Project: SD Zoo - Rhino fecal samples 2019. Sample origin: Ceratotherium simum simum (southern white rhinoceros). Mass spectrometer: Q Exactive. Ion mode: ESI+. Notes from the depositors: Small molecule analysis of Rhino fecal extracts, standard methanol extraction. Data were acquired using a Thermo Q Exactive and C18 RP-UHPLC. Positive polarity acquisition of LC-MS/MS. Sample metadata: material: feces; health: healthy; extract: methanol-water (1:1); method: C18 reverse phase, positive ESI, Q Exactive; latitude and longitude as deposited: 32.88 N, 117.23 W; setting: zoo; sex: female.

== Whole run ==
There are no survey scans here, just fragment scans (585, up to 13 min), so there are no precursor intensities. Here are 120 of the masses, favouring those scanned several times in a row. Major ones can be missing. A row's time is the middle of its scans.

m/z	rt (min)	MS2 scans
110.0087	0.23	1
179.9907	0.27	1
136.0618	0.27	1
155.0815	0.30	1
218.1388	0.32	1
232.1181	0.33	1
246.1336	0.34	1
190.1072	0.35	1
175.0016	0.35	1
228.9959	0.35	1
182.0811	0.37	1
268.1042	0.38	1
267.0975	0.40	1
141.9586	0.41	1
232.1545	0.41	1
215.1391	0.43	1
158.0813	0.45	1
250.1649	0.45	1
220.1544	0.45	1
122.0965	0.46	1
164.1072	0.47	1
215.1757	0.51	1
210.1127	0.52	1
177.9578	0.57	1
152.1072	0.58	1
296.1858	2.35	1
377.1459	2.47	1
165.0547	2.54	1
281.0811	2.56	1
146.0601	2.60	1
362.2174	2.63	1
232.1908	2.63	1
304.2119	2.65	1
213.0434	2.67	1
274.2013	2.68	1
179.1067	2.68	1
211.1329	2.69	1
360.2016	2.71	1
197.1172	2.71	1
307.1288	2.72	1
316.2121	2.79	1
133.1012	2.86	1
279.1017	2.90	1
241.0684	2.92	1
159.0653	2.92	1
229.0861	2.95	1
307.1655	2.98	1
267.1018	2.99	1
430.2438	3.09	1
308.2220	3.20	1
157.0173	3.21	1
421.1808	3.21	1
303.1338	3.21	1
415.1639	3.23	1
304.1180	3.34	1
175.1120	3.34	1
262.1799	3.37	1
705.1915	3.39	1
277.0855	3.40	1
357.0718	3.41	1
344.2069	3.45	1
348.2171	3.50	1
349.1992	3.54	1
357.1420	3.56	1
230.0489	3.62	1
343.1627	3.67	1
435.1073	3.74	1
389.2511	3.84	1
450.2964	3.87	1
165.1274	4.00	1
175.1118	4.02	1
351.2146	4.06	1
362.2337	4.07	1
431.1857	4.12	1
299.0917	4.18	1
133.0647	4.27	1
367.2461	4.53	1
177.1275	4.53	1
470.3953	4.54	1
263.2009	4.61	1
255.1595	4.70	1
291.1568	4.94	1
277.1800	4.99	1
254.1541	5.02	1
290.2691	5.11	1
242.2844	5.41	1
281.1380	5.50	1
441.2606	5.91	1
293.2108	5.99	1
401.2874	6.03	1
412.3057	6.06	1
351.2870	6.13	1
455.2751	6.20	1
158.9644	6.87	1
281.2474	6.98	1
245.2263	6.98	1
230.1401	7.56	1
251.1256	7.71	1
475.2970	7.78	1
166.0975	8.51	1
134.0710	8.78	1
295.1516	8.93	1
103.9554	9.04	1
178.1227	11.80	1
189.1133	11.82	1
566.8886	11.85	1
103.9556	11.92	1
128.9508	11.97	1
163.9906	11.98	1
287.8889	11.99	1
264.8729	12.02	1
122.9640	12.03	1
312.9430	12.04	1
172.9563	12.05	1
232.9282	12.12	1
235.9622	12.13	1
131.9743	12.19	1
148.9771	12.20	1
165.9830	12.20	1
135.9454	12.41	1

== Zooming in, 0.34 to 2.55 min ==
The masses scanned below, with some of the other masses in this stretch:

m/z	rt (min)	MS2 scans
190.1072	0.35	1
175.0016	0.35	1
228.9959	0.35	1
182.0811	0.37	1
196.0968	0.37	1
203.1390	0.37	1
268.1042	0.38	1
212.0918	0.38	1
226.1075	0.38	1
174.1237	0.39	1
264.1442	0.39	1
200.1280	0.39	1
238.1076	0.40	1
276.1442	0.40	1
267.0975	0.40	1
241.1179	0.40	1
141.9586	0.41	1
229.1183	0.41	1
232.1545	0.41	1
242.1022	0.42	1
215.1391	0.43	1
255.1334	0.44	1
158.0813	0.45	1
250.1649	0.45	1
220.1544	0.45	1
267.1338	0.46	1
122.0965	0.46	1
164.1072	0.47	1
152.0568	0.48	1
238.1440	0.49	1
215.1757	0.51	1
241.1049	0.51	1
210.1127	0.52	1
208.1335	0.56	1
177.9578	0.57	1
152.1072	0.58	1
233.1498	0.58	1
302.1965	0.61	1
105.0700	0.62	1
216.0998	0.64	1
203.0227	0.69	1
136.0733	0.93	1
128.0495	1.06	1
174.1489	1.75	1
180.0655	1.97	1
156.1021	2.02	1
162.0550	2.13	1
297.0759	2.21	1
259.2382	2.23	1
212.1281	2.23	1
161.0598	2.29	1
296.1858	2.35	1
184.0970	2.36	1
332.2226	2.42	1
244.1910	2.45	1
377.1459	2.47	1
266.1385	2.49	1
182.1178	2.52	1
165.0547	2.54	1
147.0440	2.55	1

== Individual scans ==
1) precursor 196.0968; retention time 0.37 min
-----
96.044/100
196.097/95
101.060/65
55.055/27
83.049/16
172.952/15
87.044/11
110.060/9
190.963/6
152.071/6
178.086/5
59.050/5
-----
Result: Composition C10H14NO3+; not identified further.
Peak formulas, by exact mass: 55.055 = C4H7+ (loss of C6H7NO3) | 59.050 = C3H7O+ (loss of C7H7NO2) | 83.049 = C5H7O+ (loss of C5H7NO2) | 87.044 = C4H7O2+ (loss of C6H7NO) | 96.044 = C5H6NO+ (loss of C5H8O2) | 101.060 = C5H9O2+ (loss of C5H5NO) | 110.060 = C6H8NO+ (loss of C4H6O2) | 152.071 = C8H10NO2+ (loss of C2H4O) | 178.086 = C10H12NO2+ (loss of H2O) | 196.097 = C10H14NO3+ (precursor)

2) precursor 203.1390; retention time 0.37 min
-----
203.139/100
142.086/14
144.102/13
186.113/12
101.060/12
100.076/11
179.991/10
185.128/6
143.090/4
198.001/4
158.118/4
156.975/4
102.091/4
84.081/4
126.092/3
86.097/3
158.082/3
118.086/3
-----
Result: Composition C9H19N2O3+; not identified further.
Peak formulas, by exact mass: 84.081 = C5H10N+ (loss of C4H9NO3) | 86.097 = C5H12N+ (loss of C4H7NO3) | 100.076 = C5H10NO+ (loss of C4H9NO2) | 101.060 = C5H9O2+ (loss of C4H10N2O) | 102.091 = C5H12NO+ (loss of C4H7NO2) | 118.086 = C5H12NO2+ (loss of C4H7NO) | 126.092 = C7H12NO+ (loss of C2H7NO2) | 142.086 = C7H12NO2+ (loss of C2H7NO) | 144.102 = C7H14NO2+ (loss of C2H5NO) | 158.082 = C7H12NO3+ (loss of C2H7N) | 158.118 = C8H16NO2+ (loss of CH3NO) | 185.128 = C9H17N2O2+ (loss of H2O) | 186.113 = C9H16NO3+ (loss of NH3) | 203.139 = C9H19N2O3+ (precursor)

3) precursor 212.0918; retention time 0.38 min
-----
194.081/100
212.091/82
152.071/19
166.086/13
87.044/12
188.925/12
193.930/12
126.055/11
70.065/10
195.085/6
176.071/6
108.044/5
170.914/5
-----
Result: Likely formula C10H13NO4 ([M+H]+, ion C10H14NO4+).
Peak formulas, by exact mass: 70.065 = C4H8N+ (loss of C6H6O4) | 87.044 = C4H7O2+ (loss of C6H7NO2) | 108.044 = C6H6NO+ (loss of C4H8O3) | 126.055 = C6H8NO2+ (loss of C4H6O2) | 152.071 = C8H10NO2+ (loss of C2H4O2) | 166.086 = C9H12NO2+ (loss of CH2O2) | 176.071 = C10H10NO2+ (loss of 2 H2O) | 194.081 = C10H12NO3+ (loss of H2O) | 212.091 = C10H14NO4+ (precursor)
Ranked candidates for C10H13NO4 [M+H]+: 4-[2-formyl-5-(hydroxymethyl)pyrrol-1-yl]butanoic acid, O=Cc1ccc(CO)n1CCCC(=O)O, p=0.31 | other, p=0.69

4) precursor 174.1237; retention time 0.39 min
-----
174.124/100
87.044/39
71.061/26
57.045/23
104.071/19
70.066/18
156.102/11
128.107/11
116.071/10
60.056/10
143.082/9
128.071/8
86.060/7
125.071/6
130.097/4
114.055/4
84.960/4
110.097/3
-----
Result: Likely formula C7H15N3O2 ([M+H]+, ion C7H16N3O2+).
Peak formulas, by exact mass: 57.045 = C2H5N2+ (loss of C5H11NO2) | 70.066 = C4H8N+ (loss of C3H8N2O2) | 71.061 = C3H7N2+ (loss of C4H9NO2) | 86.060 = C4H8NO+ (loss of C3H8N2O) | 87.044 = C4H7O2+ (loss of C3H9N3) | 104.071 = C4H10NO2+ (loss of C3H6N2) | 114.055 = C5H8NO2+ (loss of C2H8N2) | 116.071 = C5H10NO2+ (loss of C2H6N2) | 125.071 = C6H9N2O+ | 128.071 = C6H10NO2+ (loss of CH6N2) | 130.097 = C5H12N3O+ (loss of C2H4O) | 143.082 = C6H11N2O2+ (loss of CH5N) | 174.124 = C7H16N3O2+ (precursor)
Ranked candidates for C7H15N3O2 [M+H]+: CN=C(NC)NCCCC(=O)O (in silico), p=0.21 | other, p=0.79

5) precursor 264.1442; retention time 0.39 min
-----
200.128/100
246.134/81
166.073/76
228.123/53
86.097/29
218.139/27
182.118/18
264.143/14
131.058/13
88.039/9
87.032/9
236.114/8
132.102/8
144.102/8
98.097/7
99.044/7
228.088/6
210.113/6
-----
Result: Likely formula C11H21NO6 ([M+H]+, ion C11H22NO6+).
Peak formulas, by exact mass: 86.097 = C5H12N+ (loss of C6H10O6) | 88.039 = C3H6NO2+ (loss of C8H16O4) | 98.097 = C6H12N+ (loss of C5H10O6) | 99.044 = C5H7O2+ (loss of C6H15NO4) | 132.102 = C6H14NO2+ (loss of C5H8O4) | 144.102 = C7H14NO2+ (loss of C4H8O4) | 182.118 = C10H16NO2+ | 200.128 = C10H18NO3+ (loss of CH2O2 + H2O) | 210.113 = C11H16NO3+ (loss of 3 H2O) | 218.139 = C10H20NO4+ (loss of CH2O2) | 228.123 = C11H18NO4+ (loss of 2 H2O) | 236.114 = C9H18NO6+ (loss of C2H4) | 246.134 = C11H20NO5+ (loss of H2O) | 264.143 = C11H22NO6+ (precursor)
Ranked candidates for C11H21NO6 [M+H]+: CC(C)CC(NCC(=O)C(O)C(O)CO)C(=O)O, p=0.19 | CC(C)CC(NCC1(O)OCC(O)C1O)C(=O)O (in silico), p=0.06 | other, p=0.75

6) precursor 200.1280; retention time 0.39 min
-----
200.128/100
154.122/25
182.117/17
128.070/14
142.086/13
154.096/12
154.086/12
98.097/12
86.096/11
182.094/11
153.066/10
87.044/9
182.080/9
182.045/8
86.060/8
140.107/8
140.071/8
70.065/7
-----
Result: Composition C10H18NO3+; not identified further.
Peak formulas, by exact mass: 70.065 = C4H8N+ (loss of C6H10O3) | 86.060 = C4H8NO+ (loss of C6H10O2) | 86.096 = C5H12N+ (loss of C5H6O3) | 87.044 = C4H7O2+ (loss of C6H11NO) | 98.097 = C6H12N+ (loss of C4H6O3) | 128.070 = C6H10NO2+ (loss of C4H8O) | 140.071 = C7H10NO2+ (loss of C3H8O) | 140.107 = C8H14NO+ (loss of C2H4O2) | 142.086 = C7H12NO2+ (loss of C3H6O) | 154.086 = C8H12NO2+ (loss of C2H6O) | 154.122 = C9H16NO+ (loss of CH2O2) | 182.094 = C10H14O3+• | 182.117 = C10H16NO2+ (loss of H2O) | 200.128 = C10H18NO3+ (precursor)

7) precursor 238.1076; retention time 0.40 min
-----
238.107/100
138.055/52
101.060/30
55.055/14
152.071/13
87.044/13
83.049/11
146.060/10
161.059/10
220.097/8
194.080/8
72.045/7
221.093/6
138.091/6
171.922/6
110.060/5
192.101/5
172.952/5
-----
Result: Likely formula C12H15NO4 ([M+H]+, ion C12H16NO4+).
Peak formulas, by exact mass: 55.055 = C4H7+ (loss of C8H9NO4) | 72.045 = C3H6NO+ (loss of C9H10O3) | 83.049 = C5H7O+ (loss of C7H9NO3) | 87.044 = C4H7O2+ (loss of C8H9NO2) | 101.060 = C5H9O2+ (loss of C7H7NO2) | 110.060 = C6H8NO+ (loss of C6H8O3) | 138.055 = C7H8NO2+ (loss of C5H8O2) | 138.091 = C8H12NO+ (loss of C4H4O3) | 146.060 = C9H8NO+ (loss of C3H8O3) | 152.071 = C8H10NO2+ (loss of C4H6O2) | 161.059 = C10H9O2+ (loss of C2H7NO2) | 192.101 = C11H14NO2+ (loss of CH2O2) | 194.080 = C10H12NO3+ (loss of C2H4O) | 220.097 = C12H14NO3+ (loss of H2O) | 238.107 = C12H16NO4+ (precursor)

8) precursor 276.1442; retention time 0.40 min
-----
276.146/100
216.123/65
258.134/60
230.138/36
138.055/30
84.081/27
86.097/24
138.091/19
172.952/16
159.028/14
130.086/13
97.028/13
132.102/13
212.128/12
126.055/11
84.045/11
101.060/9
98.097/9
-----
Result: Composition C12H22NO6+; not identified further.
Peak formulas, by exact mass: 84.045 = C4H6NO+ (loss of C8H16O5) | 84.081 = C5H10N+ (loss of C7H12O6) | 86.097 = C5H12N+ (loss of C7H10O6) | 97.028 = C5H5O2+ (loss of C7H17NO4) | 98.097 = C6H12N+ (loss of C6H10O6) | 101.060 = C5H9O2+ (loss of C7H13NO4) | 126.055 = C6H8NO2+ (loss of C6H14O4) | 130.086 = C6H12NO2+ (loss of C6H10O4) | 132.102 = C6H14NO2+ (loss of C6H8O4) | 138.055 = C7H8NO2+ | 138.091 = C8H12NO+ (loss of C4H10O5) | 159.028 = C6H7O5+ (loss of C6H15NO) | 212.128 = C11H18NO3+ (loss of CH2O2 + H2O) | 216.123 = C10H18NO4+ (loss of C2H4O2) | 230.138 = C11H20NO4+ (loss of CH2O2) | 258.134 = C12H20NO5+ (loss of H2O) | 276.146 = C12H22NO6+ (precursor)
Ranked candidates for C12H23NO7 [M+H-H2O]+: CC(C)CC(NC(C=O)C(O)C(O)C(O)CO)C(=O)O, p=0.24 | CC(C)CC(NCC(=O)C(O)C(O)C(O)CO)C(=O)O, p=0.06 | other, p=0.70

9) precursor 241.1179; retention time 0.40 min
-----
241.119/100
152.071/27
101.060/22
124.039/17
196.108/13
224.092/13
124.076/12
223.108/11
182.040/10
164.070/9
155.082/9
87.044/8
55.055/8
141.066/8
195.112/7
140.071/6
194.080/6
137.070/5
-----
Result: Composition C11H17N2O4+; not identified further.
Peak formulas, by exact mass: 55.055 = C4H7+ (loss of C7H10N2O4) | 87.044 = C4H7O2+ (loss of C7H10N2O2) | 101.060 = C5H9O2+ (loss of C6H8N2O2) | 124.039 = C6H6NO2+ (loss of C5H11NO2) | 124.076 = C7H10NO+ (loss of C4H7NO3) | 137.070 = C7H9N2O+ (loss of C4H8O3) | 140.071 = C7H10NO2+ (loss of C4H7NO2) | 141.066 = C6H9N2O2+ (loss of C5H8O2) | 152.071 = C8H10NO2+ (loss of C3H7NO2) | 155.082 = C7H11N2O2+ (loss of C4H6O2) | 164.070 = C9H10NO2+ (loss of C2H7NO2) | 195.112 = C10H15N2O2+ (loss of CH2O2) | 223.108 = C11H15N2O3+ (loss of H2O) | 224.092 = C11H14NO4+ (loss of NH3) | 241.119 = C11H17N2O4+ (precursor)

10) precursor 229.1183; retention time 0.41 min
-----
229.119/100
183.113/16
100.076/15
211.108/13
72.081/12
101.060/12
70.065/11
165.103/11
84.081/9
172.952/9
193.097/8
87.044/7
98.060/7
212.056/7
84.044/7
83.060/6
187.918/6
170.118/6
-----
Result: Composition C10H17N2O4+; not identified further. Likely class: Carboxylic acids and derivatives.
Peak formulas, by exact mass: 70.065 = C4H8N+ (loss of C6H9NO4) | 72.081 = C4H10N+ (loss of C6H7NO4) | 83.060 = C4H7N2+ (loss of C6H10O4) | 84.044 = C4H6NO+ (loss of C6H11NO3) | 84.081 = C5H10N+ (loss of C5H7NO4) | 87.044 = C4H7O2+ (loss of C6H10N2O2) | 98.060 = C5H8NO+ (loss of C5H9NO3) | 100.076 = C5H10NO+ (loss of C5H7NO3) | 101.060 = C5H9O2+ (loss of C5H8N2O2) | 165.103 = C9H13N2O+ (loss of CH2O2 + H2O) | 170.118 = C9H16NO2+ (loss of CHNO2) | 183.113 = C9H15N2O2+ (loss of CH2O2) | 193.097 = C10H13N2O2+ (loss of 2 H2O) | 211.108 = C10H15N2O3+ (loss of H2O) | 229.119 = C10H17N2O4+ (precursor)

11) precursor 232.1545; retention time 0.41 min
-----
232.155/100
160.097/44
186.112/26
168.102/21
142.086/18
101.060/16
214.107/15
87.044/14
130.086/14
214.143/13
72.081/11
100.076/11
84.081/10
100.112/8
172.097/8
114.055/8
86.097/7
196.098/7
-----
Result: Composition C11H22NO4+; not identified further.
Peak formulas, by exact mass: 72.081 = C4H10N+ (loss of C7H12O4) | 84.081 = C5H10N+ (loss of C6H12O4) | 86.097 = C5H12N+ (loss of C6H10O4) | 87.044 = C4H7O2+ (loss of C7H15NO2) | 100.076 = C5H10NO+ (loss of C6H12O3) | 100.112 = C6H14N+ (loss of C5H8O4) | 101.060 = C5H9O2+ (loss of C6H13NO2) | 114.055 = C5H8NO2+ (loss of C6H14O2) | 130.086 = C6H12NO2+ (loss of C5H10O2) | 142.086 = C7H12NO2+ (loss of C4H10O2) | 160.097 = C7H14NO3+ (loss of C4H8O) | 168.102 = C9H14NO2+ | 172.097 = C8H14NO3+ (loss of C3H8O) | 186.112 = C9H16NO3+ (loss of C2H6O) | 214.143 = C11H20NO3+ (loss of H2O) | 232.155 = C11H22NO4+ (precursor)

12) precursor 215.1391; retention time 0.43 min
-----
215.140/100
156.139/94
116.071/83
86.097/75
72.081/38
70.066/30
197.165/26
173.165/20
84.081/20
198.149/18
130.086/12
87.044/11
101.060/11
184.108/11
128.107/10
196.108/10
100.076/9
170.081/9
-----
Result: Likely formula C10H18N2O3 ([M+H]+, ion C10H19N2O3+). Likely class: Carboxylic acids and derivatives.
Peak formulas, by exact mass: 70.066 = C4H8N+ (loss of C6H11NO3) | 72.081 = C4H10N+ (loss of C6H9NO3) | 84.081 = C5H10N+ (loss of C5H9NO3) | 86.097 = C5H12N+ (loss of C5H7NO3) | 87.044 = C4H7O2+ (loss of C6H12N2O) | 100.076 = C5H10NO+ (loss of C5H9NO2) | 101.060 = C5H9O2+ (loss of C5H10N2O) | 116.071 = C5H10NO2+ (loss of C5H9NO) | 128.107 = C7H14NO+ (loss of C3H5NO2) | 130.086 = C6H12NO2+ (loss of C4H7NO) | 156.139 = C9H18NO+ (loss of CHNO2) | 170.081 = C8H12NO3+ (loss of C2H7N) | 215.140 = C10H19N2O3+ (precursor)

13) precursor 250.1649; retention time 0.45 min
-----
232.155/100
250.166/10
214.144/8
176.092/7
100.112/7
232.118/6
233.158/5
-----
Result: Likely formula C11H23NO5 ([M+H]+, ion C11H24NO5+).
Peak formulas, by exact mass: 100.112 = C6H14N+ (loss of C5H10O5) | 176.092 = C7H14NO4+ (loss of C4H10O) | 214.144 = C11H20NO3+ (loss of 2 H2O) | 232.155 = C11H22NO4+ (loss of H2O) | 250.166 = C11H24NO5+ (precursor)
Ranked candidates for C11H23NO5 [M+H]+: 3,4,5,6-tetrahydroxy-2-(pentylamino)hexanal, CCCCCNC(C=O)C(O)C(O)C(O)CO, p=0.09 | CC(C)CCNCC1OC(O)(CO)C(O)C1O, p=0.04 | CC(C)CCNC(C=O)C(O)C(O)C(O)CO (in silico), p=0.03 | other, p=0.84

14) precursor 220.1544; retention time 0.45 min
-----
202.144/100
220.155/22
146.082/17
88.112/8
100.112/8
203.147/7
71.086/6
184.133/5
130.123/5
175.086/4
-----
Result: Likely formula C10H21NO4 ([M+H]+, ion C10H22NO4+).
Peak formulas, by exact mass: 71.086 = C5H11+ (loss of C5H11NO4) | 88.112 = C5H14N+ (loss of C5H8O4) | 100.112 = C6H14N+ (loss of C4H8O4) | 130.123 = C7H16NO+ (loss of C3H6O3) | 146.082 = C6H12NO3+ (loss of C4H10O) | 184.133 = C10H18NO2+ (loss of 2 H2O) | 202.144 = C10H20NO3+ (loss of H2O) | 220.155 = C10H22NO4+ (precursor)

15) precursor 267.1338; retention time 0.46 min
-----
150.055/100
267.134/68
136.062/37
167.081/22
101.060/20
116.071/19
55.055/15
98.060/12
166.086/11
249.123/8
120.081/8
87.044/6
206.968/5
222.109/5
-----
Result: Composition C13H19N2O4+; not identified further. This ion alone may not settle the call.
Peak formulas, by exact mass: 55.055 = C4H7+ | 87.044 = C4H7O2+ (loss of C9H12N2O2) | 98.060 = C5H8NO+ (loss of C8H11NO3) | 101.060 = C5H9O2+ (loss of C8H10N2O2) | 116.071 = C5H10NO2+ (loss of C8H9NO2) | 120.081 = C8H10N+ (loss of C5H9NO4) | 150.055 = C8H8NO2+ (loss of C5H11NO2) | 166.086 = C9H12NO2+ (loss of C4H7NO2) | 167.081 = C8H11N2O2+ (loss of C5H8O2) | 249.123 = C13H17N2O3+ (loss of H2O) | 267.134 = C13H19N2O4+ (precursor)

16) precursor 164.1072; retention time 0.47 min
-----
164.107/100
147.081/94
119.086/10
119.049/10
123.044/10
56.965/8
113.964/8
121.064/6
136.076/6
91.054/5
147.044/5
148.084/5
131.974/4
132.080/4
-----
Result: Composition C10H14NO+; not identified further.
Peak formulas, by exact mass: 91.054 = C7H7+ (loss of C3H7NO) | 119.049 = C8H7O+ (loss of C2H7N) | 119.086 = C9H11+ (loss of CH3NO) | 121.064 = C8H9O+ (loss of C2H5N) | 132.080 = C9H10N+ (loss of CH4O) | 136.076 = C8H10NO+ (loss of C2H4) | 147.081 = C10H11O+ (loss of NH3) | 164.107 = C10H14NO+ (precursor)

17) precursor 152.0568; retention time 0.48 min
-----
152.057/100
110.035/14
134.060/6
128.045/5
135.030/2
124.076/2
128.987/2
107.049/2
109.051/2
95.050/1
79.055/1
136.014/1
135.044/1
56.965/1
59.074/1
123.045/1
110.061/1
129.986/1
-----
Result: Composition C5H6N5O+; not identified further.
Peak formulas, by exact mass: 109.051 = C4H5N4+ (loss of HNCO) | 110.035 = C4H4N3O+ (loss of CH2N2) | 135.030 = C5H3N4O+ (loss of NH3) | 152.057 = C5H6N5O+ (precursor)

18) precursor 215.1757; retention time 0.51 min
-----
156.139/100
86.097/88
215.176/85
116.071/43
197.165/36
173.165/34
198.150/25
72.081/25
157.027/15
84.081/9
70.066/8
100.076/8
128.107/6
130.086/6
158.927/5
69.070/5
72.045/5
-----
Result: Likely formula C11H22N2O2 ([M+H]+, ion C11H23N2O2+).
Peak formulas, by exact mass: 69.070 = C5H9+ (loss of C6H14N2O2) | 70.066 = C4H8N+ (loss of C7H15NO2) | 72.045 = C3H6NO+ (loss of C8H17NO) | 72.081 = C4H10N+ (loss of C7H13NO2) | 84.081 = C5H10N+ (loss of C6H13NO2) | 86.097 = C5H12N+ (loss of C6H11NO2) | 100.076 = C5H10NO+ (loss of C6H13NO) | 116.071 = C5H10NO2+ (loss of C6H13N) | 128.107 = C7H14NO+ (loss of C4H9NO) | 130.086 = C6H12NO2+ (loss of C5H11N) | 156.139 = C9H18NO+ (loss of C2H5NO) | 173.165 = C9H21N2O+ (loss of C2H2O) | 197.165 = C11H21N2O+ (loss of H2O) | 198.150 = C11H20NO2+ (loss of NH3) | 215.176 = C11H23N2O2+ (precursor)

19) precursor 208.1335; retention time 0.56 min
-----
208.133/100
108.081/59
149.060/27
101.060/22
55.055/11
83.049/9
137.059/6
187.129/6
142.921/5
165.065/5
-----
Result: Composition C12H18NO2+; not identified further.
Peak formulas, by exact mass: 55.055 = C4H7+ (loss of C8H11NO2) | 83.049 = C5H7O+ (loss of C7H11NO) | 101.060 = C5H9O2+ (loss of C7H9N) | 108.081 = C7H10N+ (loss of C5H8O2) | 137.059 = C8H9O2+ (loss of C4H9N) | 149.060 = C9H9O2+ (loss of C3H9N) | 208.133 = C12H18NO2+ (precursor)

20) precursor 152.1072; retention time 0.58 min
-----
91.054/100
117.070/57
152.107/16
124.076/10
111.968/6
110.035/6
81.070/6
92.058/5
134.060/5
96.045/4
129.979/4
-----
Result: Composition C9H14NO+; not identified further.
Peak formulas, by exact mass: 81.070 = C6H9+ (loss of C3H5NO) | 91.054 = C7H7+ (loss of C2H7NO) | 96.045 = C5H6NO+ (loss of C4H8) | 117.070 = C9H9+ (loss of H2O + NH3) | 124.076 = C7H10NO+ (loss of C2H4) | 152.107 = C9H14NO+ (precursor)

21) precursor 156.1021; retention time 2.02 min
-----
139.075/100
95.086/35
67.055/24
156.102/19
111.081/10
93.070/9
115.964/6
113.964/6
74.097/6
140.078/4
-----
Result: Composition C8H14NO2+; not identified further.
Peak formulas, by exact mass: 67.055 = C5H7+ (loss of C3H7NO2) | 74.097 = C4H12N+ (loss of C4H2O2) | 93.070 = C7H9+ (loss of CH5NO2) | 95.086 = C7H11+ (loss of CH3NO2) | 111.081 = C7H11O+ (loss of CH3NO) | 139.075 = C8H11O2+ (loss of NH3) | 156.102 = C8H14NO2+ (precursor)

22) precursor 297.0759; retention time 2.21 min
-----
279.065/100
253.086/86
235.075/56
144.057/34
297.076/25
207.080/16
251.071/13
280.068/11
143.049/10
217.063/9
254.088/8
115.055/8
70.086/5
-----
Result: Likely formula C17H12O5 ([M+H]+, ion C17H13O5+). Likely class: Naphthalenes.
Peak formulas, by exact mass: 115.055 = C9H7+ (loss of C8H6O5) | 143.049 = C10H7O+ (loss of C7H6O4) | 144.057 = C10H8O+• | 207.080 = C15H11O+ (loss of C2H2O4) | 235.075 = C16H11O2+ (loss of CH2O3) | 251.071 = C16H11O3+ (loss of CH2O2) | 253.086 = C16H13O3+ (loss of CO2) | 279.065 = C17H11O4+ (loss of H2O) | 297.076 = C17H13O5+ (precursor)

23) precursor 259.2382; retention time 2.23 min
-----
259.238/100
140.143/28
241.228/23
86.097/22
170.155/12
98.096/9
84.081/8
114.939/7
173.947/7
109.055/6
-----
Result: Likely formula C14H30N2O2 ([M+H]+, ion C14H31N2O2+).
Peak formulas, by exact mass: 84.081 = C5H10N+ (loss of C9H21NO2) | 86.097 = C5H12N+ (loss of C9H19NO2) | 98.096 = C6H12N+ (loss of C8H19NO2) | 140.143 = C9H18N+ (loss of C5H13NO2) | 241.228 = C14H29N2O+ (loss of H2O) | 259.238 = C14H31N2O2+ (precursor)

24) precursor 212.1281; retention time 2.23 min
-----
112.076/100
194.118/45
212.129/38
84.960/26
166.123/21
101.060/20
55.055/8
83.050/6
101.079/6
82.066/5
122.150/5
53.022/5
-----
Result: Composition C11H18NO3+; not identified further.
Peak formulas, by exact mass: 55.055 = C4H7+ (loss of C7H11NO3) | 82.066 = C5H8N+ (loss of C6H10O3) | 83.050 = C5H7O+ (loss of C6H11NO2) | 101.060 = C5H9O2+ (loss of C6H9NO) | 112.076 = C6H10NO+ (loss of C5H8O2) | 166.123 = C10H16NO+ (loss of CH2O2) | 194.118 = C11H16NO2+ (loss of H2O) | 212.129 = C11H18NO3+ (precursor)

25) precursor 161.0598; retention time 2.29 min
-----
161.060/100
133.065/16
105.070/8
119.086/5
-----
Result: Composition C10H9O2+; not identified further.
Peak formulas, by exact mass: 105.070 = C8H9+ (loss of C2O2) | 133.065 = C9H9O+ (loss of CO) | 161.060 = C10H9O2+ (precursor)

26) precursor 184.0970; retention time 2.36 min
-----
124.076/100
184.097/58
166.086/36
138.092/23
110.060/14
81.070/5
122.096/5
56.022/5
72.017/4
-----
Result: Likely formula C9H13NO3 ([M+H]+, ion C9H14NO3+).
Peak formulas, by exact mass: 81.070 = C6H9+ (loss of C3H5NO3) | 110.060 = C6H8NO+ (loss of C3H6O2) | 122.096 = C8H12N+ (loss of CH2O3) | 124.076 = C7H10NO+ (loss of C2H4O2) | 138.092 = C8H12NO+ (loss of CH2O2) | 166.086 = C9H12NO2+ (loss of H2O) | 184.097 = C9H14NO3+ (precursor)
Ranked candidates for C9H13NO3 [M+H]+: CC1(C)OC(=O)C2C(=O)NCCC21, p=0.07 | O=C(O)CC12CCCN1C(=O)CC2 (in silico), p=0.04 | other, p=0.89

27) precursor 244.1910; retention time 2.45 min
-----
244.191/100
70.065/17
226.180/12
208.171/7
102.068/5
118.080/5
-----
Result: Composition C13H26NO3+; not identified further.
Peak formulas, by exact mass: 70.065 = C4H8N+ (loss of C9H18O3) | 226.180 = C13H24NO2+ (loss of H2O) | 244.191 = C13H26NO3+ (precursor)
Ranked candidates for C13H25NO3 [M+H]+: CC1(CO)CN2CC(C)(CO)CC(CO)(C2)C1, p=0.07 | CC(C)CCC1CN2CCC(O)C2C(O)C1O, p=0.04 | other, p=0.89

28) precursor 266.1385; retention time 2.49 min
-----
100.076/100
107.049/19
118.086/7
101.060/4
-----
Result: Composition C14H20NO4+; not identified further.
Peak formulas, by exact mass: 100.076 = C5H10NO+ (loss of C9H10O3) | 101.060 = C5H9O2+ (loss of C9H11NO2) | 107.049 = C7H7O+ (loss of C7H13NO3) | 118.086 = C5H12NO2+ (loss of C9H8O2)

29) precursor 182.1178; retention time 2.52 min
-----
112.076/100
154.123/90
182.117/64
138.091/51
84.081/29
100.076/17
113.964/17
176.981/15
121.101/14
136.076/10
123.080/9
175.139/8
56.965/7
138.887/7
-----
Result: Composition C10H16NO2+; not identified further.
Peak formulas, by exact mass: 84.081 = C5H10N+ (loss of C5H6O2) | 100.076 = C5H10NO+ (loss of C5H6O) | 112.076 = C6H10NO+ (loss of C4H6O) | 121.101 = C9H13+ (loss of CH3NO2) | 123.080 = C8H11O+ (loss of C2H5NO) | 136.076 = C8H10NO+ (loss of C2H6O) | 138.091 = C8H12NO+ (loss of C2H4O) | 154.123 = C9H16NO+ (loss of CO) | 182.117 = C10H16NO2+ (precursor)
Ranked candidates for C10H17NO3 [M+H-H2O]+: 5-(2-oxopiperidin-1-yl)pentanoic acid, O=C(O)CCCCN1CCCCC1=O, p=0.44 | other, p=0.56

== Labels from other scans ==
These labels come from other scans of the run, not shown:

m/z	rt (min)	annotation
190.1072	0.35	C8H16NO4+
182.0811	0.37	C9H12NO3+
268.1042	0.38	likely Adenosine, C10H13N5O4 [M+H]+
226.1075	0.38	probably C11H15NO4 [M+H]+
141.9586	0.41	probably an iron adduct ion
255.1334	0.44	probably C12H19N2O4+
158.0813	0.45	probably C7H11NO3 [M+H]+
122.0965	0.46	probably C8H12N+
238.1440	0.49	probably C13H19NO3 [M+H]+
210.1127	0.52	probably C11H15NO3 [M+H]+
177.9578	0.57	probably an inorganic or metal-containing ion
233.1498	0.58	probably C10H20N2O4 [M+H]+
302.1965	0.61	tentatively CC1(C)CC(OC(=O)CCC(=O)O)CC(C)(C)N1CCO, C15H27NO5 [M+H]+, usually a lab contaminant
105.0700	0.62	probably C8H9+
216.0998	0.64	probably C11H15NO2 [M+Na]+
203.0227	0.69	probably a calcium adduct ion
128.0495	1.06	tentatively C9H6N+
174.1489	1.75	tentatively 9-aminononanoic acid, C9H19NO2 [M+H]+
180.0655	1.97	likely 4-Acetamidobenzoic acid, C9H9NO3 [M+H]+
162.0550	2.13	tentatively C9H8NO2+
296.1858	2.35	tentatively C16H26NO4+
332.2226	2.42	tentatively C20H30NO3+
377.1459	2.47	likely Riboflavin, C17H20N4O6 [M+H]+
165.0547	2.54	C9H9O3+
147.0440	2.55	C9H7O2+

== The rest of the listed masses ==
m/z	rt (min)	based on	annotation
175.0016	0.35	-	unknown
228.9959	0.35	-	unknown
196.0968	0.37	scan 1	C10H14NO3+
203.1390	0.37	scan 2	C9H19N2O3+
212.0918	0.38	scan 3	probably C10H13NO4 [M+H]+
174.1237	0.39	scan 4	probably C7H15N3O2 [M+H]+
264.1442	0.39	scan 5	probably C11H21NO6 [M+H]+
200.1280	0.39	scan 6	C10H18NO3+
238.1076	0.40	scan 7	probably C12H15NO4 [M+H]+
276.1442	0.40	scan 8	C12H22NO6+
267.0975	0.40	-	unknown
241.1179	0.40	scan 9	C11H17N2O4+
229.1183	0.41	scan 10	C10H17N2O4+
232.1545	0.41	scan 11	C11H22NO4+
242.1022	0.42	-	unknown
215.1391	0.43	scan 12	probably C10H18N2O3 [M+H]+
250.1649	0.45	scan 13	probably C11H23NO5 [M+H]+
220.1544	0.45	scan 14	probably C10H21NO4 [M+H]+
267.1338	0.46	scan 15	probably C13H19N2O4+
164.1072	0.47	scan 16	C10H14NO+
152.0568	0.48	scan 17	C5H6N5O+
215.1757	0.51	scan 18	probably C11H22N2O2 [M+H]+
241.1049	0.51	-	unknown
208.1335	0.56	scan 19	C12H18NO2+
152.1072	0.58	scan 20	C9H14NO+
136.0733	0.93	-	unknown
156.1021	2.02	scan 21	C8H14NO2+
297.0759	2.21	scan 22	probably C17H12O5 [M+H]+
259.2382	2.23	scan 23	probably C14H30N2O2 [M+H]+
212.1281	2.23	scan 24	C11H18NO3+
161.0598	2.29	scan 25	C10H9O2+
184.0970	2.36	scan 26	probably C9H13NO3 [M+H]+
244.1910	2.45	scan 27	C13H26NO3+
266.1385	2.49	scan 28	C14H20NO4+
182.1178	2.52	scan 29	C10H16NO2+